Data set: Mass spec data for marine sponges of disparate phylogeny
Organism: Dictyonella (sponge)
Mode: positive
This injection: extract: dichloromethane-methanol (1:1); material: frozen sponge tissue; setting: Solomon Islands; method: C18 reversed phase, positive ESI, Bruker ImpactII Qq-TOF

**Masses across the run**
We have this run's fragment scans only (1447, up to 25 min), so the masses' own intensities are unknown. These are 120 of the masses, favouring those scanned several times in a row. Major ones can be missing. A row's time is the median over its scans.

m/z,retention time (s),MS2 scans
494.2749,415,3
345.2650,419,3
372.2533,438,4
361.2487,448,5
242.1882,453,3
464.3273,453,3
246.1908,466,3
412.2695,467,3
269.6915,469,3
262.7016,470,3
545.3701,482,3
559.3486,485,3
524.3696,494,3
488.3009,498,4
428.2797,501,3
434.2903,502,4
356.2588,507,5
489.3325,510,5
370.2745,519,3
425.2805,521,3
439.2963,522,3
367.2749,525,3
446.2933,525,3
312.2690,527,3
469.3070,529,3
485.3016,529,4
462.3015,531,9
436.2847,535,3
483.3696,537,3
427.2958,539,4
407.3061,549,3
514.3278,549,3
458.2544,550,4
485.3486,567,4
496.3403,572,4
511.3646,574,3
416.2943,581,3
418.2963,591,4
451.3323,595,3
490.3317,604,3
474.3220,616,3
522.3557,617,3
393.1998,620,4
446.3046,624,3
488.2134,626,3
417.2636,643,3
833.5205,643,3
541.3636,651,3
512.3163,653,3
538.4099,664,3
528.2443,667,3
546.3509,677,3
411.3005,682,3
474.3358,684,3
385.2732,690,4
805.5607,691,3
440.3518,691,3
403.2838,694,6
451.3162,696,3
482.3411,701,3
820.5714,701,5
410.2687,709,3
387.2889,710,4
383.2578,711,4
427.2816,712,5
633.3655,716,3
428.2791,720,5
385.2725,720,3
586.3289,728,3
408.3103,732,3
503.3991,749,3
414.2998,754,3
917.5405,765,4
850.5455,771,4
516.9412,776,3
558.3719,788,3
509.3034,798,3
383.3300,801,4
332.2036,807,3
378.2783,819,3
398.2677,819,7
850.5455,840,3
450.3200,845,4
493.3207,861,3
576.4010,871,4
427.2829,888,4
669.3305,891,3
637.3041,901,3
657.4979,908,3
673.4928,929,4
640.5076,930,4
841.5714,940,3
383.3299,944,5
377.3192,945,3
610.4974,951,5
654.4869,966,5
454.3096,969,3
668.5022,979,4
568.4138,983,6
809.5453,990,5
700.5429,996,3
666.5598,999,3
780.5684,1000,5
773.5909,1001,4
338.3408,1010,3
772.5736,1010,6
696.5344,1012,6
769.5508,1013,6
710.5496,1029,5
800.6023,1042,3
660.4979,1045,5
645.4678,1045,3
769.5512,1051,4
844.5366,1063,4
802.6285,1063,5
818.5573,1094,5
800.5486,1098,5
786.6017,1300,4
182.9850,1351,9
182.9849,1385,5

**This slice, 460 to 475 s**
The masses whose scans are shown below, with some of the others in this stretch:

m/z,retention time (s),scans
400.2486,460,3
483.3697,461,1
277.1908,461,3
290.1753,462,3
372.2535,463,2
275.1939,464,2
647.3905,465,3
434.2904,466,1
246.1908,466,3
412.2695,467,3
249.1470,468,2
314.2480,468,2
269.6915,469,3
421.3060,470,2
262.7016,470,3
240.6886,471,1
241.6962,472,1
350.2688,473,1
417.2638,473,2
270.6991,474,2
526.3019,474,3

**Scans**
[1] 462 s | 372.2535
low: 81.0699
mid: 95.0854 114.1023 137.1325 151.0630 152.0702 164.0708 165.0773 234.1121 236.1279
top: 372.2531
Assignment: C23H34NO3+; most likely C23H33NO3 as [M+H]+. No structure assigned.
Fragment ions:
81.0699: C6H9+
95.0854: C7H11+
152.0702: C8H10NO2+
164.0708: C9H10NO2+
234.1121: C13H16NO3+
236.1279: C13H18NO3+
372.2531: C23H34NO3+ (precursor)
Structure candidates for C23H33NO3 [M+H]+, most likely first:
CC1=CCCC2C1(C)CCC(C)C2(C)CC1=CC(=O)C=C(NCCO)C1=O (0.18)
CC1=CCCC2C1(C)CCC(C)C2(C)CC1=CC(=O)C(NCCO)=CC1=O (0.15)
none of these (0.67)

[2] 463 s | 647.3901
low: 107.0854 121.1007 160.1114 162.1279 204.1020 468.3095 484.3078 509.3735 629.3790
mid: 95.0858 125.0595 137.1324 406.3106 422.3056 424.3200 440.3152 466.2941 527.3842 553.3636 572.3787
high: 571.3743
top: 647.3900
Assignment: Precursor loses H2O to 629.3790. Fragments with one fitting formula: 162.1279 C11H16N+, 121.1007 C9H13+, 107.0854 C8H11+, 95.0858 C7H11+. Ranked ion formulas (unconfirmed): C35H55N2O9+ 0.21.

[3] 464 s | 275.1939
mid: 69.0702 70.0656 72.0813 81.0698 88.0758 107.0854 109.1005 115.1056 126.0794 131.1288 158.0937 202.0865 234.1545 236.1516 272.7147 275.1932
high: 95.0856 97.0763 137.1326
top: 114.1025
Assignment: Fragments with one fitting formula: 131.1288 C5H15N4+, 72.0813 C4H10N+, 70.0656 C4H8N+, 69.0702 C5H9+.

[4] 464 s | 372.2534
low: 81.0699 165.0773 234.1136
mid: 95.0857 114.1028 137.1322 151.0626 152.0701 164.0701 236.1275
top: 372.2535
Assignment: C23H34NO3+; most likely C23H33NO3 as [M+H]+. No structure assigned.
Fragment ions:
81.0699: C6H9+
95.0857: C7H11+
152.0701: C8H10NO2+
164.0701: C9H10NO2+
234.1136: C13H16NO3+
236.1275: C13H18NO3+
372.2535: C23H34NO3+ (precursor)
Structure candidates for C23H33NO3 [M+H]+, most likely first:
CC1=CCCC2C1(C)CCC(C)C2(C)CC1=CC(=O)C=C(NCCO)C1=O (0.18)
CC1=CCCC2C1(C)CCC(C)C2(C)CC1=CC(=O)C(NCCO)=CC1=O (0.15)
none of these (0.67)

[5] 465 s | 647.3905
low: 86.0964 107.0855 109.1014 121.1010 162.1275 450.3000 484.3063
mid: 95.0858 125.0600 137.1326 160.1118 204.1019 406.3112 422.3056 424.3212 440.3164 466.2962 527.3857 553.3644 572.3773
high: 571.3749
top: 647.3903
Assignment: Fragments with one fitting formula: 162.1275 C11H16N+, 160.1118 C11H14N+, 121.1010 C9H13+, 109.1014 C8H13+, 107.0855 C8H11+, 95.0858 C7H11+, 86.0964 C5H12N+. Ranked ion formulas (unconfirmed): C35H55N2O9+ 0.23.

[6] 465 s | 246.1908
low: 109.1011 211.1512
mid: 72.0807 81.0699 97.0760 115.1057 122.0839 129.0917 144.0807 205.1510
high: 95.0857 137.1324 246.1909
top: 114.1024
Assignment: Fragments with one fitting formula: 97.0760 C5H9N2+.

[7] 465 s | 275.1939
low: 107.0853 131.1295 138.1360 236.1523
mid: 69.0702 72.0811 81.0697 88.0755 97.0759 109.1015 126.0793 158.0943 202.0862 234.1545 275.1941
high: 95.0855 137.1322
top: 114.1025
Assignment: Fragments with one fitting formula: 72.0811 C4H10N+, 69.0702 C5H9+.

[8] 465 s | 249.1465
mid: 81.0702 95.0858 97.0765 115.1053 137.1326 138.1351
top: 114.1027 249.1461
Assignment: Tentative composition C15H21O3+. This scan alone may not settle the call.
Fragment ions:
81.0702: C6H9+
95.0858: C7H11+
249.1461: C15H21O3+ (precursor)
Structure candidates for C15H20O3 [M+H]+, most likely first:
Haageanolide, C=C1C(=O)OC2C=C(C)CCC=C(C)C(O)CC12 (0.14)
Ivalin, C=C1C(=O)OC2CC3(C)CC(O)CC(=C)C3CC12 (0.04)
Tamaulipin A, C=C1C(=O)OC2C=C(C)CC(O)C=C(C)CCC12 (0.03)
none of these (0.79)

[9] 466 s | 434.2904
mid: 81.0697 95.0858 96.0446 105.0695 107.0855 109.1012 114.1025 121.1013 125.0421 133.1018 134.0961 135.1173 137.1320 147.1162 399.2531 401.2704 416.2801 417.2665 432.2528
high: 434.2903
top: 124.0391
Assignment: C25H40NO5+; most likely C25H39NO5 as [M+H]+. No structure assigned.
Fragment ions:
81.0697: C6H9+
95.0858: C7H11+
96.0446: C5H6NO+
105.0695: C8H9+
107.0855: C8H11+
109.1012: C8H13+
121.1013: C9H13+
124.0391: C6H6NO2+
133.1018: C10H13+
134.0961: C9H12N+
135.1173: C10H15+
147.1162: C11H15+
399.2531: C25H35O4+
416.2801: C25H38NO4+
417.2665: C25H37O5+
434.2903: C25H40NO5+ (precursor)

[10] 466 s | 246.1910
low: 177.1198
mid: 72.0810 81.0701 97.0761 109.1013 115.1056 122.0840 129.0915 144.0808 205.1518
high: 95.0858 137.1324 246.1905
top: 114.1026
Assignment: Fragments with one fitting formula: 97.0761 C5H9N2+.

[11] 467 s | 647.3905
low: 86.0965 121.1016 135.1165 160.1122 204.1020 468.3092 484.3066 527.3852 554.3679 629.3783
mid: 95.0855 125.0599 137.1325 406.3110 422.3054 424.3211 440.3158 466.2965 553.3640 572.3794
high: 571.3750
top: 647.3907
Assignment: Precursor loses H2O to 629.3783. Fragments with one fitting formula: 160.1122 C11H14N+, 135.1165 C10H15+, 121.1016 C9H13+, 95.0855 C7H11+, 86.0965 C5H12N+. Ranked ion formulas (unconfirmed): C35H55N2O9+ 0.23.

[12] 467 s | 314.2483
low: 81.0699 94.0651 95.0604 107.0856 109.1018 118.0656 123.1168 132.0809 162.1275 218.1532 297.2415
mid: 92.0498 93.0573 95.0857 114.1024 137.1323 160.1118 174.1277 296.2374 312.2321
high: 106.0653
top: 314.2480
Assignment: C21H32NO+; most likely C21H31NO as [M+H]+. No structure assigned.
Fragment ions:
81.0699: C6H9+
92.0498: C6H6N+
94.0651: C6H8N+
95.0857: C7H11+
106.0653: C7H8N+
107.0856: C8H11+
109.1018: C8H13+
118.0656: C8H8N+
123.1168: C9H15+
132.0809: C9H10N+
160.1118: C11H14N+
162.1275: C11H16N+
174.1277: C12H16N+
218.1532: C14H20NO+
296.2374: C21H30N+
314.2480: C21H32NO+ (precursor)

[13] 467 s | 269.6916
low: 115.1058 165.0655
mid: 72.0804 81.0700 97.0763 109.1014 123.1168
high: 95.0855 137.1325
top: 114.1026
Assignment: Unknown.

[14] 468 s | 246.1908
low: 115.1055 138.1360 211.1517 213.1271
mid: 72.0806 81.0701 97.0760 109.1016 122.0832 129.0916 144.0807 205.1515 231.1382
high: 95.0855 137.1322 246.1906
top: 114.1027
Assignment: Fragments with one fitting formula: 97.0760 C5H9N2+.

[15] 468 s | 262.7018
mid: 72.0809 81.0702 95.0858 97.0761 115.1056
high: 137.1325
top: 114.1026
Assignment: No confident match or formula.

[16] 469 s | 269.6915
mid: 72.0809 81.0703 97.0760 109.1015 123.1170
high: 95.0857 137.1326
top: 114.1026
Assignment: Unknown.

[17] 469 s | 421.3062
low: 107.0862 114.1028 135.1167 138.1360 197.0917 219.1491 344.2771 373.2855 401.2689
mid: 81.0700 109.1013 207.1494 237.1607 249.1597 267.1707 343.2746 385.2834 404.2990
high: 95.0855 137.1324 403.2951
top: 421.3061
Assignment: C24H41N2O4+; most likely C24H40N2O4 as [M+H]+. No structure assigned.
Fragment ions:
81.0700: C6H9+
95.0855: C7H11+
107.0862: C8H11+
109.1013: C8H13+
135.1167: C10H15+
197.0917: C9H13N2O3+
207.1494: C12H19N2O+
219.1491: C13H19N2O+
237.1607: C13H21N2O2+
249.1597: C14H21N2O2+
267.1707: C14H23N2O3+
343.2746: C22H35N2O+
373.2855: C23H37N2O2+
385.2834: C24H37N2O2+
403.2951: C24H39N2O3+
421.3061: C24H41N2O4+ (precursor)

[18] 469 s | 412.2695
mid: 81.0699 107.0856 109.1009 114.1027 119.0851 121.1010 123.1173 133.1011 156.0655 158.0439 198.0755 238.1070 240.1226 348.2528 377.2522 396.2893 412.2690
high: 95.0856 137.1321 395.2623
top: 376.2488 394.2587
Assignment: C22H38NO6+; most likely C22H37NO6 as [M+H]+. No structure assigned.
Fragment ions:
81.0699: C6H9+
95.0856: C7H11+
107.0856: C8H11+
109.1009: C8H13+
119.0851: C9H11+
121.1010: C9H13+
123.1173: C9H15+
133.1011: C10H13+
156.0655: C7H10NO3+
158.0439: C6H8NO4+
198.0755: C9H12NO4+
238.1070: C12H16NO4+
240.1226: C12H18NO4+
348.2528: C21H34NO3+
376.2488: C22H34NO4+
394.2587: C22H36NO5+
412.2690: C22H38NO6+ (precursor)

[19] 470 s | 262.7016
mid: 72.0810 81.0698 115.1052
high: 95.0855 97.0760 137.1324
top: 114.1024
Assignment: Not annotated.

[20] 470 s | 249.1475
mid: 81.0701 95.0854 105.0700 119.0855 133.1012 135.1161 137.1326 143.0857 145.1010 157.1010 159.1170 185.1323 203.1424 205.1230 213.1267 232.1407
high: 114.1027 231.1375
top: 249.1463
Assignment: The ion is C15H21O3+. Likely class: Prenol lipids.
Fragment ions:
81.0701: C6H9+
95.0854: C7H11+
105.0700: C8H9+
119.0855: C9H11+
133.1012: C10H13+
135.1161: C10H15+
143.0857: C11H11+
145.1010: C11H13+
157.1010: C12H13+
159.1170: C12H15+
185.1323: C14H17+
203.1424: C14H19O+
205.1230: C13H17O2+
213.1267: C15H17O+
231.1375: C15H19O2+
249.1463: C15H21O3+ (precursor)

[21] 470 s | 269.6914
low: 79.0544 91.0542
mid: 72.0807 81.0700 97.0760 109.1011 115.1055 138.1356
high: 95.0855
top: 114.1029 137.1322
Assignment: Unassigned.

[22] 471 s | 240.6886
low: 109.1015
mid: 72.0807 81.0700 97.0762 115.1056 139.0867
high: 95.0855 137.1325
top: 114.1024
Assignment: No confident match or formula.

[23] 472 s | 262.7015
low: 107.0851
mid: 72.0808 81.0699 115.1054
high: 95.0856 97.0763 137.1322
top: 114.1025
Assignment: Not annotated.

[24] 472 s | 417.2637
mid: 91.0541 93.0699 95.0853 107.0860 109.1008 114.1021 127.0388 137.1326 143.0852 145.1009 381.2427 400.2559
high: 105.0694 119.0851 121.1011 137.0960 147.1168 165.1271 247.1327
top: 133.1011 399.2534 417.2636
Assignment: The ion is C25H37O5+.
Fragment ions:
91.0541: C7H7+
93.0699: C7H9+
95.0853: C7H11+
105.0694: C8H9+
107.0860: C8H11+
109.1008: C8H13+
119.0851: C9H11+
121.1011: C9H13+
127.0388: C6H7O3+
133.1011: C10H13+
137.0960: C9H13O+
143.0852: C11H11+
145.1009: C11H13+
147.1168: C11H15+
165.1271: C11H17O+
247.1327: C15H19O3+
381.2427: C25H33O3+
399.2534: C25H35O4+
417.2636: C25H37O5+ (precursor)

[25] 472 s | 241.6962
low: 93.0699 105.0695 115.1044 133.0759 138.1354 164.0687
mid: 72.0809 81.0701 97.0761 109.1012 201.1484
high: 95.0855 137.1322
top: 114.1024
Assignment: Not annotated.

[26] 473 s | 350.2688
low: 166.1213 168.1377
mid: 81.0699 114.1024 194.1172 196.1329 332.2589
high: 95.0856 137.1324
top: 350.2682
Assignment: C21H36NO3+; most likely C21H35NO3 as [M+H]+. No structure assigned.
Fragment ions:
81.0699: C6H9+
95.0856: C7H11+
166.1213: C10H16NO+
168.1377: C10H18NO+
194.1172: C11H16NO2+
196.1329: C11H18NO2+
332.2589: C21H34NO2+
350.2682: C21H36NO3+ (precursor)

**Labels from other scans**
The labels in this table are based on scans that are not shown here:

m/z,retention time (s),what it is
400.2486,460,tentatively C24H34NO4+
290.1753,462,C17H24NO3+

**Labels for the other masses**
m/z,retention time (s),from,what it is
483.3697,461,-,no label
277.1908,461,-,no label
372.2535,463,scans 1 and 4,probably C23H33NO3 [M+H]+
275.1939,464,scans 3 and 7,no label
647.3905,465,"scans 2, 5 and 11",no label
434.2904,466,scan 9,probably C25H39NO5 [M+H]+
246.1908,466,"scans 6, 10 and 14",no label
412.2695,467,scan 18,probably C22H37NO6 [M+H]+
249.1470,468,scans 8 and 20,tentatively C15H21O3+
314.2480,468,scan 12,probably C21H31NO [M+H]+
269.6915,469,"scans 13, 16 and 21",no label
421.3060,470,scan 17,probably C24H40N2O4 [M+H]+
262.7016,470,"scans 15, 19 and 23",no label
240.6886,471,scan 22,no label
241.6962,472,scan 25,no label
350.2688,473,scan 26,probably C21H35NO3 [M+H]+
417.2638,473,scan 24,C25H37O5+
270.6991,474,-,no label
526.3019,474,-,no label